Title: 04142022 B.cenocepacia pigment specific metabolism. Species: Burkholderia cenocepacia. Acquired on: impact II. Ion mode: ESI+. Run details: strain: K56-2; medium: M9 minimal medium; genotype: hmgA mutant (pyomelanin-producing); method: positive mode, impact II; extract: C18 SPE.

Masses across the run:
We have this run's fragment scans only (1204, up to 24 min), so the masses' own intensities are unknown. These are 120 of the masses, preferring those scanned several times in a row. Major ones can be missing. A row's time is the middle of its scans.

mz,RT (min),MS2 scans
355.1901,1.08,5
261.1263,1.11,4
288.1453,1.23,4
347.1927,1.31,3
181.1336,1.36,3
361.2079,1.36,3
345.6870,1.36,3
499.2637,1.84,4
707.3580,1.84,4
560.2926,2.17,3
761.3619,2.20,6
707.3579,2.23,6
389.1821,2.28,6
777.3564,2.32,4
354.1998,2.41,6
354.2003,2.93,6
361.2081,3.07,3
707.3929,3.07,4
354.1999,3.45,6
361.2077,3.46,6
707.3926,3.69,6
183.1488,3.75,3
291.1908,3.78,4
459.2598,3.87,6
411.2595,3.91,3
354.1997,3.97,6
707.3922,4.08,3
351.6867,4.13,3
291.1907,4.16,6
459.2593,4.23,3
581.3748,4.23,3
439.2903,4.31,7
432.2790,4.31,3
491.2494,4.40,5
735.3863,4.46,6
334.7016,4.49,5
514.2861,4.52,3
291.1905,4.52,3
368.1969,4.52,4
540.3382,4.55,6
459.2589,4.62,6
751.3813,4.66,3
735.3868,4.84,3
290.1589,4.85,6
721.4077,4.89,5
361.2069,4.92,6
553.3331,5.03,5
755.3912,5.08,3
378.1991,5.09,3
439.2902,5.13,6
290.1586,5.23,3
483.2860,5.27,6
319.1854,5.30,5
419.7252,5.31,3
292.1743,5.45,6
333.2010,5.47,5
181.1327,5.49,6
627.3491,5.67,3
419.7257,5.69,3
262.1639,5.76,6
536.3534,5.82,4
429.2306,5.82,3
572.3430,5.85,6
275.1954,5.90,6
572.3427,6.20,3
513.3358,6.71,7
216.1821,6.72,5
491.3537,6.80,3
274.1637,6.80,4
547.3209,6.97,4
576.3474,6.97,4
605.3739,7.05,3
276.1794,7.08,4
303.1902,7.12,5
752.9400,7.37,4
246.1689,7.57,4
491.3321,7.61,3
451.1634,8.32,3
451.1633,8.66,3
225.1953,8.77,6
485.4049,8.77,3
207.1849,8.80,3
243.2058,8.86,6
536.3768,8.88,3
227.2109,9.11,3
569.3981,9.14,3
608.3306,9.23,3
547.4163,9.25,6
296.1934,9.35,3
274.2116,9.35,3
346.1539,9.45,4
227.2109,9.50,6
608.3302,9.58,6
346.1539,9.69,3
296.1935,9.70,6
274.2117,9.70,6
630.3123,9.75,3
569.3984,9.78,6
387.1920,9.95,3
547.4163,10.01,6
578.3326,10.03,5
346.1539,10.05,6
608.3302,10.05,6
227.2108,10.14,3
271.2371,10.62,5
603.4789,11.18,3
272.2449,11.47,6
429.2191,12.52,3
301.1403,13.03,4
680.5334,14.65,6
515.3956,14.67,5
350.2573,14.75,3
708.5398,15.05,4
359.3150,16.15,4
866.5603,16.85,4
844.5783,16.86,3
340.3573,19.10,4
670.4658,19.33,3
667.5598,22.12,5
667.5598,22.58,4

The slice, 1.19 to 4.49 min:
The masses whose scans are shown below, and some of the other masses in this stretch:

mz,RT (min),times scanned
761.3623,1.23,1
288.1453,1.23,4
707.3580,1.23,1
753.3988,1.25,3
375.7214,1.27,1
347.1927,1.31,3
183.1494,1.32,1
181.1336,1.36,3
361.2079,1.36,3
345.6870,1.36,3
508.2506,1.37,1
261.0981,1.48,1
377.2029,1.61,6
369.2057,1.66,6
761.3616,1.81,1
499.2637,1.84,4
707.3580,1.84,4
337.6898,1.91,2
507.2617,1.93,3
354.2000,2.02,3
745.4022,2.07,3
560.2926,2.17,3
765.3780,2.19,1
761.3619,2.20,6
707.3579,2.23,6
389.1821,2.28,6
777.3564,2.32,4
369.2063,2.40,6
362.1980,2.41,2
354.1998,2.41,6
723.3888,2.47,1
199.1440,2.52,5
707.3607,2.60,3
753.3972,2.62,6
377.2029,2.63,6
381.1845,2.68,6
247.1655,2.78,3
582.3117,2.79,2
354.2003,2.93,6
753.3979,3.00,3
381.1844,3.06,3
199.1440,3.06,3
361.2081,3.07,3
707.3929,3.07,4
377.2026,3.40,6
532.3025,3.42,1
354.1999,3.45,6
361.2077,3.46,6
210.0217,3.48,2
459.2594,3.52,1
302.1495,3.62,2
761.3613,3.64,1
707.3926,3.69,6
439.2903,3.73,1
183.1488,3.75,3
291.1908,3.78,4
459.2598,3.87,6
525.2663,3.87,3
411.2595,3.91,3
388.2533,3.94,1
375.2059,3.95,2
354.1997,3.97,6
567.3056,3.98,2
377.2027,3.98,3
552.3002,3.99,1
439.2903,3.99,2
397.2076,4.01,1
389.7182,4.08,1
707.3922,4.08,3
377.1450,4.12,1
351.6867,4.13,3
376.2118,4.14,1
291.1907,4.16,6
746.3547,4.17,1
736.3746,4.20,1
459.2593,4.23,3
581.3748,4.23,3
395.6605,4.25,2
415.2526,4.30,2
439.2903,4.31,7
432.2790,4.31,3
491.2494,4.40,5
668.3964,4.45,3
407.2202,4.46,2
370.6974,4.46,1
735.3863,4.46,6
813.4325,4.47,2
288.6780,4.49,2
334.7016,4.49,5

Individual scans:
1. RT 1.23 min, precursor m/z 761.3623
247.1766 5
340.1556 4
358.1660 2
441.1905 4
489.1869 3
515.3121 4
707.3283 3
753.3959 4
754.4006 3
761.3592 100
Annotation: Best ion formula, uncertain: C29H54N8NaO14+. This ion alone may not settle the call. (p = 0.59).
Assigned peaks:
761.3592: C29H54N8NaO14+ (precursor)
707.3283: C26H50N7NaO14+•

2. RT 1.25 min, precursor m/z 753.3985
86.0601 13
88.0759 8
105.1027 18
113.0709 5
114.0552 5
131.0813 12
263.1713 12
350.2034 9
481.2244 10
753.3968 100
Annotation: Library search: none. Formula: undetermined. By mass alone: 131.0813 C5H11N2O2+, 114.0552 C5H8NO2+, 113.0709 C5H9N2O+, 105.1027 C4H13N2O+, 88.0759 C4H10NO+, 86.0601 C4H8NO+.

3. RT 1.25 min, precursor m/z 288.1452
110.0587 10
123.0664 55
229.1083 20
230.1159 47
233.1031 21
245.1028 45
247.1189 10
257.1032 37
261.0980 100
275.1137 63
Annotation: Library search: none. Formula: undetermined. Mass differences fit CH5N to 257.1032. By mass alone: 123.0664 C5H7N4+.

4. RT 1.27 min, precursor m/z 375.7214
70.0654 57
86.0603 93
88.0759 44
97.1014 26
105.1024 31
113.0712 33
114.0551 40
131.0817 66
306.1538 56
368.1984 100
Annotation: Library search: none. Formula: undetermined. By mass alone: 114.0551 C5H8NO2+, 113.0712 C5H9N2O+, 105.1024 C4H13N2O+, 97.1014 C7H13+, 88.0759 C4H10NO+, 86.0603 C4H8NO+, 70.0654 C4H8N+. Possible markers: 70.0654 (proline immonium).

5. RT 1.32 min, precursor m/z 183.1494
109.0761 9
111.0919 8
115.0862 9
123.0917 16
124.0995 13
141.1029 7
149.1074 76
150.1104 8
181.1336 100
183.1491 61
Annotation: Ion C10H19N2O+, likely [M+H]+ of C10H18N2O; structure open. (p = 0.71).
Assigned peaks:
183.1491: C10H19N2O+ (precursor)
149.1074: C9H13N2+
141.1029: C7H13N2O+ (C3H6 lost)
123.0917: C7H11N2+ (C3H8O lost)
115.0862: C5H11N2O+ (C5H8 lost)
111.0919: C6H11N2+ (C4H8O lost)
109.0761: C6H9N2+ (C4H10O lost)

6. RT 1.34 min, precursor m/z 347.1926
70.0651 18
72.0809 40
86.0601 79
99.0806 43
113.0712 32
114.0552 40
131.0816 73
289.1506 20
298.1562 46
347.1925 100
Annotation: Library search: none. Formula: undetermined. By mass alone: 131.0816 C5H11N2O2+, 114.0552 C5H8NO2+, 113.0712 C5H9N2O+, 99.0806 C6H11O+, 86.0601 C4H8NO+, 72.0809 C4H10N+, 70.0651 C4H8N+. Possible markers: 70.0651 (proline immonium).

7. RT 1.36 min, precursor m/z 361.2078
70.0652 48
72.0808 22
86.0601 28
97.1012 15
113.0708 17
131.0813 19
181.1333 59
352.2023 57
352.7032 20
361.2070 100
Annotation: Best ion formula, uncertain: C15H29N4O6+. The call may need more than this one scan. (p = 0.58).
Assigned peaks:
361.2070: C15H29N4O6+ (precursor)
181.1333: C10H17N2O+ (C5H12N2O5 lost)
131.0813: C5H11N2O2+
113.0708: C5H9N2O+
97.1012: C7H13+
86.0601: C4H8NO+
72.0808: C4H10N+
70.0652: C4H8N+

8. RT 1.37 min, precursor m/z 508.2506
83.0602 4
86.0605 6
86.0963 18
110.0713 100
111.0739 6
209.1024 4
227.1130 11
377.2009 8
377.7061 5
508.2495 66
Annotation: Ion C22H34N7O7+, likely [M+H]+ of C22H33N7O7; structure open. A better scan would help confirm this. (p = 0.80).
Chance of each structure for C22H33N7O7 [M+H]+:
CCC(C)C(NC(=O)CNC(=O)C1CCC(=O)N1)C(=O)NC(Cc1cnc[nH]1)C(=O)NC(C)C(=O)O (in silico) (0.15)
not listed (0.85)
Assigned peaks:
508.2495: C22H34N7O7+ (precursor)
110.0713: C5H8N3+
86.0963: C5H12N+
86.0605: C4H8NO+
83.0602: C4H7N2+

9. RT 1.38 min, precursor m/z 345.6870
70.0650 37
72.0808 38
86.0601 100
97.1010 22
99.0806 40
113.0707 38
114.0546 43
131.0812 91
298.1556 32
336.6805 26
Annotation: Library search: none. Formula: undetermined. By mass alone: 131.0812 C5H11N2O2+, 114.0546 C5H8NO2+, 113.0707 C5H9N2O+, 99.0806 C6H11O+, 97.1010 C7H13+, 86.0601 C4H8NO+, 72.0808 C4H10N+, 70.0650 C4H8N+. Possible markers: 70.0650 (proline immonium).

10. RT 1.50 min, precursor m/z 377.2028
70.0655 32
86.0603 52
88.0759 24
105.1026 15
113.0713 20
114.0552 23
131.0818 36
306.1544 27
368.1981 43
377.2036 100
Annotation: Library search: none. Formula: undetermined. By mass alone: 114.0552 C5H8NO2+, 113.0713 C5H9N2O+, 105.1026 C4H13N2O+, 88.0759 C4H10NO+, 86.0603 C4H8NO+, 70.0655 C4H8N+. Possible markers: 70.0655 (proline immonium).

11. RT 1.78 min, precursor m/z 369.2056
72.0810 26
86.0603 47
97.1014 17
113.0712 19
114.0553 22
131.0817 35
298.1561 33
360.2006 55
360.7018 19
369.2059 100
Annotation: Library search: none. Formula: undetermined. By mass alone: 114.0553 C5H8NO2+, 113.0712 C5H9N2O+, 97.1014 C7H13+, 86.0603 C4H8NO+, 72.0810 C4H10N+.

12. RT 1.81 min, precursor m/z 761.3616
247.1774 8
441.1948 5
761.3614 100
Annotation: Best ion formula, uncertain: C29H54N8NaO14+. This ion alone may not settle the call. (p = 0.60).
Assigned peaks:
761.3614: C29H54N8NaO14+ (precursor)
247.1774: C13H24N2NaO+

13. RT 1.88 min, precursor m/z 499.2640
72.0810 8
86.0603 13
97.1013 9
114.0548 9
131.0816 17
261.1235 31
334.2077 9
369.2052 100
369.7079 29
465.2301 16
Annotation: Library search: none. Candidate ion formulas, none certain: C24H39N2O9+, score 0.28. By mass alone: 131.0816 C5H11N2O2+, 114.0548 C5H8NO2+, 97.1013 C7H13+, 86.0603 C4H8NO+, 72.0810 C4H10N+.

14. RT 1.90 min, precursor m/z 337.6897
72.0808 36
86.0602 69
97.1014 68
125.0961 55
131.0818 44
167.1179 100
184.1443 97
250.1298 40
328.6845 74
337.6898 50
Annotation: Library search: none. Formula: undetermined. By mass alone: 125.0961 C8H13O+, 97.1014 C7H13+, 86.0602 C4H8NO+, 72.0808 C4H10N+.

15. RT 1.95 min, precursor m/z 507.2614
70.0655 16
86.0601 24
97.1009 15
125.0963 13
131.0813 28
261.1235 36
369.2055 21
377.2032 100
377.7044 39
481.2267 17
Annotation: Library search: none. Formula: undetermined. By mass alone: 131.0813 C5H11N2O2+, 125.0963 C8H13O+, 97.1009 C7H13+, 86.0601 C4H8NO+, 70.0655 C4H8N+. Possible markers: 70.0655 (proline immonium).

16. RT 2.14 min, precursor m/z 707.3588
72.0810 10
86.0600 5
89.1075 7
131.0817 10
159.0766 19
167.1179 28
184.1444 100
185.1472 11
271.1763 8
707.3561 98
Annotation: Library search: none. Formula: undetermined. By mass alone: 167.1179 C9H15N2O+, 89.1075 C4H13N2+, 86.0600 C4H8NO+, 72.0810 C4H10N+.

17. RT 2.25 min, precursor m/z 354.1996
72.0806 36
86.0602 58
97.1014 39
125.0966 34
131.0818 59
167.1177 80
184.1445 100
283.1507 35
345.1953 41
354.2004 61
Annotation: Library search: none. Formula: undetermined. By mass alone: 167.1177 C9H15N2O+, 125.0966 C8H13O+, 97.1014 C7H13+, 86.0602 C4H8NO+, 72.0806 C4H10N+.

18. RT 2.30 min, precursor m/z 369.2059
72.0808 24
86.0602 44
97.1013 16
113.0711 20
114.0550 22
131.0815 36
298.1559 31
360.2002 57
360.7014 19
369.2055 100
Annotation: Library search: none. Formula: undetermined. By mass alone: 131.0815 C5H11N2O2+, 114.0550 C5H8NO2+, 113.0711 C5H9N2O+, 97.1013 C7H13+, 86.0602 C4H8NO+, 72.0808 C4H10N+.

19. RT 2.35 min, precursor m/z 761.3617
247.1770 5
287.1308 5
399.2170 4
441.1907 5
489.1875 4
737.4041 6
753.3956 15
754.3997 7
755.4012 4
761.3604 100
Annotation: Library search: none. Formula: undetermined.

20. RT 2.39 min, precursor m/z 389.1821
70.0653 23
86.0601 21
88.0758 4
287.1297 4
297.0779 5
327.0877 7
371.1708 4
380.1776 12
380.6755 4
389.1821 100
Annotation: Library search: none. Formula: undetermined. Mass differences fit H2O to 371.1708. By mass alone: 88.0758 C4H10NO+, 86.0601 C4H8NO+, 70.0653 C4H8N+. Possible markers: 70.0653 (proline immonium).

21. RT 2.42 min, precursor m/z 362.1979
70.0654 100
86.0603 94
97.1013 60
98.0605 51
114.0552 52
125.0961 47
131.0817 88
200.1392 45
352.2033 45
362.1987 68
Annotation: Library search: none. Formula: undetermined. By mass alone: 125.0961 C8H13O+, 114.0552 C5H8NO2+, 98.0605 C5H8NO+, 97.1013 C7H13+, 86.0603 C4H8NO+, 70.0654 C4H8N+. Possible markers: 70.0654 (proline immonium).

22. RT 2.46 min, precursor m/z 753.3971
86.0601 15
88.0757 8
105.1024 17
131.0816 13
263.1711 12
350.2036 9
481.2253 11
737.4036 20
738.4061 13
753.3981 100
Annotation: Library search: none. Formula: undetermined. By mass alone: 131.0816 C5H11N2O2+, 105.1024 C4H13N2O+, 88.0757 C4H10NO+, 86.0601 C4H8NO+.

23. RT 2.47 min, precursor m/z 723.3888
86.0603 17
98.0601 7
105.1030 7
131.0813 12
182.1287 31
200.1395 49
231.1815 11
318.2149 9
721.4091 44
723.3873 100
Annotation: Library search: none. Formula: undetermined. By mass alone: 131.0813 C5H11N2O2+, 98.0601 C5H8NO+, 86.0603 C4H8NO+.

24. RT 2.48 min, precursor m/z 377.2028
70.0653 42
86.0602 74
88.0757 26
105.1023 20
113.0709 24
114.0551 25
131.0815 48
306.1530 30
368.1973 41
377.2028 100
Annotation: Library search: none. Candidate ion formulas, none certain: C15H29N4O7+, score 0.32. By mass alone: 131.0815 C5H11N2O2+, 114.0551 C5H8NO2+, 113.0709 C5H9N2O+, 105.1023 C4H13N2O+, 88.0757 C4H10NO+, 86.0602 C4H8NO+, 70.0653 C4H8N+. Possible markers: 70.0653 (proline immonium).

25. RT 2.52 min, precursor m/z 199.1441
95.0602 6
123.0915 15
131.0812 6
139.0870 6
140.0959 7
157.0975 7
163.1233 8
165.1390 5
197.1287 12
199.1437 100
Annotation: Ion C10H19N2O2+, likely [M+H]+ of C10H18N2O2; structure open. (p = 0.86).
Chance of each structure for C10H18N2O2 [M+H]+:
Cc1c(C(C)C)n(O)c(C(C)C)[n+]1[O-] (0.07)
CC1CC(=NO)C(C(C)C)CC1=NO (0.04)
not listed (0.89)
Assigned peaks:
199.1437: C10H19N2O2+ (precursor)
163.1233: C10H15N2+ (2 H2O lost)
157.0975: C7H13N2O2+ (C3H6 lost)
139.0870: C7H11N2O+ (C3H8O lost)
131.0812: C5H11N2O2+ (C5H8 lost)
123.0915: C7H11N2+ (C3H8O2 lost)
95.0602: C5H7N2+ (C5H12O2 lost)

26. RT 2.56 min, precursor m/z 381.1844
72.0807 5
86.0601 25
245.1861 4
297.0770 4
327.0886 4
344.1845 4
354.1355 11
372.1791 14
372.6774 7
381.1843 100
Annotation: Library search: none. Formula: undetermined. By mass alone: 86.0601 C4H8NO+, 72.0807 C4H10N+.

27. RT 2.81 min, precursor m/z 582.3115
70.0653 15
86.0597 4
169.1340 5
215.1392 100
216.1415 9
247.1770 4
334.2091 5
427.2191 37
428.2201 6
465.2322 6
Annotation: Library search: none. Formula: undetermined. By mass alone: 169.1340 C9H17N2O+, 70.0653 C4H8N+.

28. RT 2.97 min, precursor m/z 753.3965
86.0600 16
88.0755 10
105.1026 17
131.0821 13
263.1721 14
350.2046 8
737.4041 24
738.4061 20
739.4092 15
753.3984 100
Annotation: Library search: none. Formula: undetermined. By mass alone: 105.1026 C4H13N2O+, 88.0755 C4H10NO+, 86.0600 C4H8NO+.

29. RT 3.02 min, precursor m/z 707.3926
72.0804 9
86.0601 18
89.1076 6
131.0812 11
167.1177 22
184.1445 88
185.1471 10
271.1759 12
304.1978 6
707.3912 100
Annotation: Best ion formula, uncertain: C29H55N8O12+. A better scan would help confirm this. (p = 0.70).
Assigned peaks:
707.3912: C29H55N8O12+ (precursor)
304.1978: C12H26N5O4+
271.1759: C12H23N4O3+
184.1445: C9H18N3O+
167.1177: C9H15N2O+
131.0812: C5H11N2O2+
89.1076: C4H13N2+
86.0601: C4H8NO+
72.0804: C4H10N+

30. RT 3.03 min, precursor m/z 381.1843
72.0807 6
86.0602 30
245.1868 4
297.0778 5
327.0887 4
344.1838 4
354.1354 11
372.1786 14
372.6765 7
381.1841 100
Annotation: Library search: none. Formula: undetermined. By mass alone: 86.0602 C4H8NO+, 72.0807 C4H10N+.

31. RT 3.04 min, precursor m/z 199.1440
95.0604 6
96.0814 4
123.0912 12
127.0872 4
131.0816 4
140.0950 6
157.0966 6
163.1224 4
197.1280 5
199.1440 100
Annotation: Best ion formula, uncertain: C10H19N2O2+. (p = 0.76).
Assigned peaks:
199.1440: C10H19N2O2+ (precursor)
163.1224: C10H15N2+ (2 H2O lost)
157.0966: C7H13N2O2+ (C3H6 lost)
131.0816: C5H11N2O2+ (C5H8 lost)
127.0872: C6H11N2O+ (C4H8O lost)
123.0912: C7H11N2+ (C3H8O2 lost)
96.0814: C6H10N+ (C4H9NO2 lost)
95.0604: C5H7N2+ (C5H12O2 lost)

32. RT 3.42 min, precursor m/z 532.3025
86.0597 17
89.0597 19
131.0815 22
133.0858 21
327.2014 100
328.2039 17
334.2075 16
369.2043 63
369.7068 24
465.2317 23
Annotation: Best ion formula, uncertain: C26H47NO8P+. The call may need more than this one scan.

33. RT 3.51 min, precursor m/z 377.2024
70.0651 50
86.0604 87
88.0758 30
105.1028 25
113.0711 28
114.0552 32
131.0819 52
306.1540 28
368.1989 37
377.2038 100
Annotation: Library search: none. Candidate ion formulas, none certain: C15H29N4O7+, score 0.35. By mass alone: 114.0552 C5H8NO2+, 113.0711 C5H9N2O+, 105.1028 C4H13N2O+, 88.0758 C4H10NO+, 86.0604 C4H8NO+, 70.0651 C4H8N+. Possible markers: 70.0651 (proline immonium).

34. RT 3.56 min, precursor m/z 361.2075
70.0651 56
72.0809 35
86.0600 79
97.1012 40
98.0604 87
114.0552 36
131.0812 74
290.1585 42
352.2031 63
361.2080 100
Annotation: Best ion formula, uncertain: C15H29N4O6+. The call may need more than this one scan. (p = 0.78).
Chance of each structure for C15H28N4O6 [M+H]+:
Ile-Gln-Thr, CCC(C)C(N)C(=O)NC(CCC(N)=O)C(=O)NC(C(=O)O)C(C)O (0.17)
Leu-Gln-Thr, CC(C)CC(N)C(=O)NC(CCC(N)=O)C(=O)NC(C(=O)O)C(C)O (0.05)
not listed (0.78)
Assigned peaks:
361.2080: C15H29N4O6+ (precursor)
290.1585: C13H24NO6+ (C2H5N3 lost)
131.0812: C5H11N2O2+
114.0552: C5H8NO2+
98.0604: C5H8NO+
97.1012: C7H13+
86.0600: C4H8NO+
72.0809: C4H10N+
70.0651: C4H8N+

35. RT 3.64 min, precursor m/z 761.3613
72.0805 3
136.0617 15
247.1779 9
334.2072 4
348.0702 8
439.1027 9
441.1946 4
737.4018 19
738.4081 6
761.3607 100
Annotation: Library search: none. Formula: undetermined. By mass alone: 72.0805 C4H10N+.

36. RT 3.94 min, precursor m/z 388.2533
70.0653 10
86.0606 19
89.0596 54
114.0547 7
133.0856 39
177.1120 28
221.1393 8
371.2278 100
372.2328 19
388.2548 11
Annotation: [M+NH4]+ of C16H34O9, probably Octaethylene glycol, OCCOCCOCCOCCOCCOCCOCCOCCO. (p = 0.90). Likely class: Organooxygen compounds.
Chance of each structure for C16H34O9 [M+NH4]+:
Octaethylene glycol, OCCOCCOCCOCCOCCOCCOCCOCCO (0.90)
not listed (0.10)
Assigned peaks:
388.2548: C16H38NO9+ (precursor)
371.2278: C16H35O9+ (NH3 lost)
177.1120: C8H17O4+
133.0856: C6H13O3+
89.0596: C4H9O2+

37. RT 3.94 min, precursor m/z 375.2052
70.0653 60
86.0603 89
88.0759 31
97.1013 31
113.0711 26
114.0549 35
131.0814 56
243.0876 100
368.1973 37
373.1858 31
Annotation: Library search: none. Formula: undetermined. By mass alone: 131.0814 C5H11N2O2+, 114.0549 C5H8NO2+, 113.0711 C5H9N2O+, 97.1013 C7H13+, 88.0759 C4H10NO+, 86.0603 C4H8NO+, 70.0653 C4H8N+. Possible markers: 70.0653 (proline immonium).

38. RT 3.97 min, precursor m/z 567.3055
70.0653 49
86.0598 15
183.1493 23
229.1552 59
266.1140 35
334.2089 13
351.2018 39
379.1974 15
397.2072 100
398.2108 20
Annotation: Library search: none. Formula: undetermined. By mass alone: 86.0598 C4H8NO+, 70.0653 C4H8N+. Possible markers: 70.0653 (proline immonium).

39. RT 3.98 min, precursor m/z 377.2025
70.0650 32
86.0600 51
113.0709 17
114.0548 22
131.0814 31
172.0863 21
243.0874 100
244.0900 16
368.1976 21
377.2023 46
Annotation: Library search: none. Formula: undetermined. By mass alone: 172.0863 C10H10N3+, 131.0814 C5H11N2O2+, 114.0548 C5H8NO2+, 113.0709 C5H9N2O+, 86.0600 C4H8NO+, 70.0650 C4H8N+. Possible markers: 70.0650 (proline immonium).

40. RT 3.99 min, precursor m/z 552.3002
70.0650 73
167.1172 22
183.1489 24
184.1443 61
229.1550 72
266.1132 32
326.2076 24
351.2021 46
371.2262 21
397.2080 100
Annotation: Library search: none. Formula: undetermined. By mass alone: 70.0650 C4H8N+. Possible markers: 70.0650 (proline immonium).

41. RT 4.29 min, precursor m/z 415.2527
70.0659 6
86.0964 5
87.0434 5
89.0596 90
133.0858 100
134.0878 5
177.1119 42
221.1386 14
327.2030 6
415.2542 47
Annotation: Neutral formula C18H38O10 ([M+H]+); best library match Nonaethylene glycol, SMILES OCCOCCOCCOCCOCCOCCOCCOCCOCCO. (Organic oxygen compounds > Organooxygen compounds).
Assigned peaks:
415.2542: C18H39O10+ (precursor)
221.1386: C10H21O5+ (C8H18O5 lost)
177.1119: C8H17O4+
133.0858: C6H13O3+
89.0596: C4H9O2+
87.0434: C4H7O2+

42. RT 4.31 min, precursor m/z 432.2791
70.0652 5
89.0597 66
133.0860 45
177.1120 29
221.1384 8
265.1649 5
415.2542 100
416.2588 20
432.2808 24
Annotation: Comes out with scan 41, and the two masses fit one molecule, C18H38O10, as [M+H]+ there and [M+NH4]+ here. [M+NH4]+ of C18H38O10, probably Nonaethylene glycol, OCCOCCOCCOCCOCCOCCOCCOCCOCCO. (p = 0.87). Likely class: Organooxygen compounds.
Chance of each structure for C18H38O10 [M+NH4]+:
Nonaethylene glycol, OCCOCCOCCOCCOCCOCCOCCOCCOCCO (0.87)
not listed (0.13)
Assigned peaks:
432.2808: C18H42NO10+ (precursor)
415.2542: C18H39O10+ (NH3 lost)
221.1384: C10H21O5+
177.1120: C8H17O4+
133.0860: C6H13O3+
89.0597: C4H9O2+

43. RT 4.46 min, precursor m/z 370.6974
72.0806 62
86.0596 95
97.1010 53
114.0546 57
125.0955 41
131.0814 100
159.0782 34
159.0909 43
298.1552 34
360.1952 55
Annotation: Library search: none. Formula: undetermined. By mass alone: 159.0909 C10H11N2+, 131.0814 C5H11N2O2+, 114.0546 C5H8NO2+, 97.1010 C7H13+, 86.0596 C4H8NO+, 72.0806 C4H10N+. Possible markers: 159.0909 (tryptophan immonium).

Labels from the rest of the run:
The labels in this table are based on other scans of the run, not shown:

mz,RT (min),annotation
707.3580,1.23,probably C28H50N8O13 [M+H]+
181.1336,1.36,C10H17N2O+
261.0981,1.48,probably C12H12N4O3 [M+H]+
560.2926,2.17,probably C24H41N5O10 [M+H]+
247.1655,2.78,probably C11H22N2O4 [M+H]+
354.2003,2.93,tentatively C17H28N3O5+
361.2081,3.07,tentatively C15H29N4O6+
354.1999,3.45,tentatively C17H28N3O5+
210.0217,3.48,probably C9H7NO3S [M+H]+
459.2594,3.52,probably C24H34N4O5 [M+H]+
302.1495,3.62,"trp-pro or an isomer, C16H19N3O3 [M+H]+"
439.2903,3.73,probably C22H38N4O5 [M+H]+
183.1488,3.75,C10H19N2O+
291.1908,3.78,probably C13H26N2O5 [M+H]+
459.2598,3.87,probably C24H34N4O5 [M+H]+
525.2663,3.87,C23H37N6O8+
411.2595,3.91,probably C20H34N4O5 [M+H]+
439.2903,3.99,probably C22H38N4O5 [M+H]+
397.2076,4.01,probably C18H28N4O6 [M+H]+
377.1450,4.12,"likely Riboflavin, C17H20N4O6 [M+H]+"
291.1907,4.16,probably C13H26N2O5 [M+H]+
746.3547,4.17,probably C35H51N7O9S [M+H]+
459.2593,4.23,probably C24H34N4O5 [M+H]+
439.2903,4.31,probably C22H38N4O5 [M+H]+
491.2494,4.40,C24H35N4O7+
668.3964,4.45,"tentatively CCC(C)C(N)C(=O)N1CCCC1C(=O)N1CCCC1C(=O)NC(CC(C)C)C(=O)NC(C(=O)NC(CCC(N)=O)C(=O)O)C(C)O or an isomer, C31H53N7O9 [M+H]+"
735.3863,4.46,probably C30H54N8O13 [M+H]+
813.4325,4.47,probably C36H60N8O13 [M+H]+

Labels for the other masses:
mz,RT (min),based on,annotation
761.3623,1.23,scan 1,tentatively C29H54N8NaO14+
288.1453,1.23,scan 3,unknown
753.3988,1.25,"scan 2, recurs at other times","unknown (perhaps background, or a peak's tail)"
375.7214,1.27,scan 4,unknown
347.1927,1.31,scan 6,unknown
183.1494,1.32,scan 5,probably C10H18N2O [M+H]+
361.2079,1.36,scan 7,tentatively C15H29N4O6+
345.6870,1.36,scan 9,unknown
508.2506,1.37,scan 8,probably C22H33N7O7 [M+H]+
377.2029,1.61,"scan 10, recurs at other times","unknown (perhaps background, or a peak's tail)"
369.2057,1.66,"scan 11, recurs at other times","unknown (perhaps background, or a peak's tail)"
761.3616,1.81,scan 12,tentatively C29H54N8NaO14+
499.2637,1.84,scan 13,unknown
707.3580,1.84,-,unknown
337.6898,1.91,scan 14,unknown
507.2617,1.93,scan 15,unknown
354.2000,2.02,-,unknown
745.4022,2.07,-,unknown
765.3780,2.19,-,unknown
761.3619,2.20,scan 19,unknown
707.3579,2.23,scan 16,unknown
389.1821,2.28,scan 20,unknown
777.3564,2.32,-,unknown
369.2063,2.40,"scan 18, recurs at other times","unknown (perhaps background, or a peak's tail)"
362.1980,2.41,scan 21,unknown
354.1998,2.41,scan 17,unknown
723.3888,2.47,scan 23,unknown
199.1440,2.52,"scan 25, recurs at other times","probably C10H18N2O2 [M+H]+ (perhaps background, or a peak's tail)"
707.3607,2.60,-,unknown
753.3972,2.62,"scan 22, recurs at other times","unknown (perhaps background, or a peak's tail)"
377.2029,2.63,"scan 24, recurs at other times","unknown (perhaps background, or a peak's tail)"
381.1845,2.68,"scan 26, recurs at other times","unknown (perhaps background, or a peak's tail)"
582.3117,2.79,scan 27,unknown
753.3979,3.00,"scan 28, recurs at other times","unknown (perhaps background, or a peak's tail)"
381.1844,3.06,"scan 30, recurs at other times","unknown (perhaps background, or a peak's tail)"
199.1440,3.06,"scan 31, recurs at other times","tentatively C10H19N2O2+ (perhaps background, or a peak's tail)"
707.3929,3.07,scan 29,tentatively C29H55N8O12+
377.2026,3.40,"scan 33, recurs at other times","unknown (perhaps background, or a peak's tail)"
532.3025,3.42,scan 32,tentatively C26H47NO8P+
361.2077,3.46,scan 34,tentatively C15H29N4O6+
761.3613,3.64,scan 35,unknown
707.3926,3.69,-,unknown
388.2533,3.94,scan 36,"likely Octaethylene glycol, C16H34O9 [M+NH4]+, usually a lab contaminant"
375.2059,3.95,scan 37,unknown
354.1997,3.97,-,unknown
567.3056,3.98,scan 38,unknown
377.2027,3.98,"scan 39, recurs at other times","unknown (perhaps background, or a peak's tail)"
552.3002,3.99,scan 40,unknown
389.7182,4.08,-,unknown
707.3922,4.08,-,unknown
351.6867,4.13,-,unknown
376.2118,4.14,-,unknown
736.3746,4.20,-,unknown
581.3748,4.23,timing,probably [2M+H]+ of the molecule that gives 291.1907 (C13H26N2O5)
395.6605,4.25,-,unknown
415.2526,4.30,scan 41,"putatively Nonaethylene glycol, C18H38O10 [M+H]+, usually a lab contaminant"
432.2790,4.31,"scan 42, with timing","probably [M+NH4]+ of the molecule that gives 415.2526 (putatively Nonaethylene glycol), usually a lab contaminant"
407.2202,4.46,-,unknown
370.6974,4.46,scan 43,unknown
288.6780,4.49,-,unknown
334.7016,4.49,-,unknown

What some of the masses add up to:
- At 4.16 min, 2 masses probably come from one molecule, C13H26N2O5: 291.1907 [M+H]+ and 581.3748 [2M+H]+.
- At 4.30 min, 2 masses probably come from one molecule, putatively Nonaethylene glycol (C18H38O10), usually a lab contaminant: 415.2526 [M+H]+ and 432.2790 [M+NH4]+.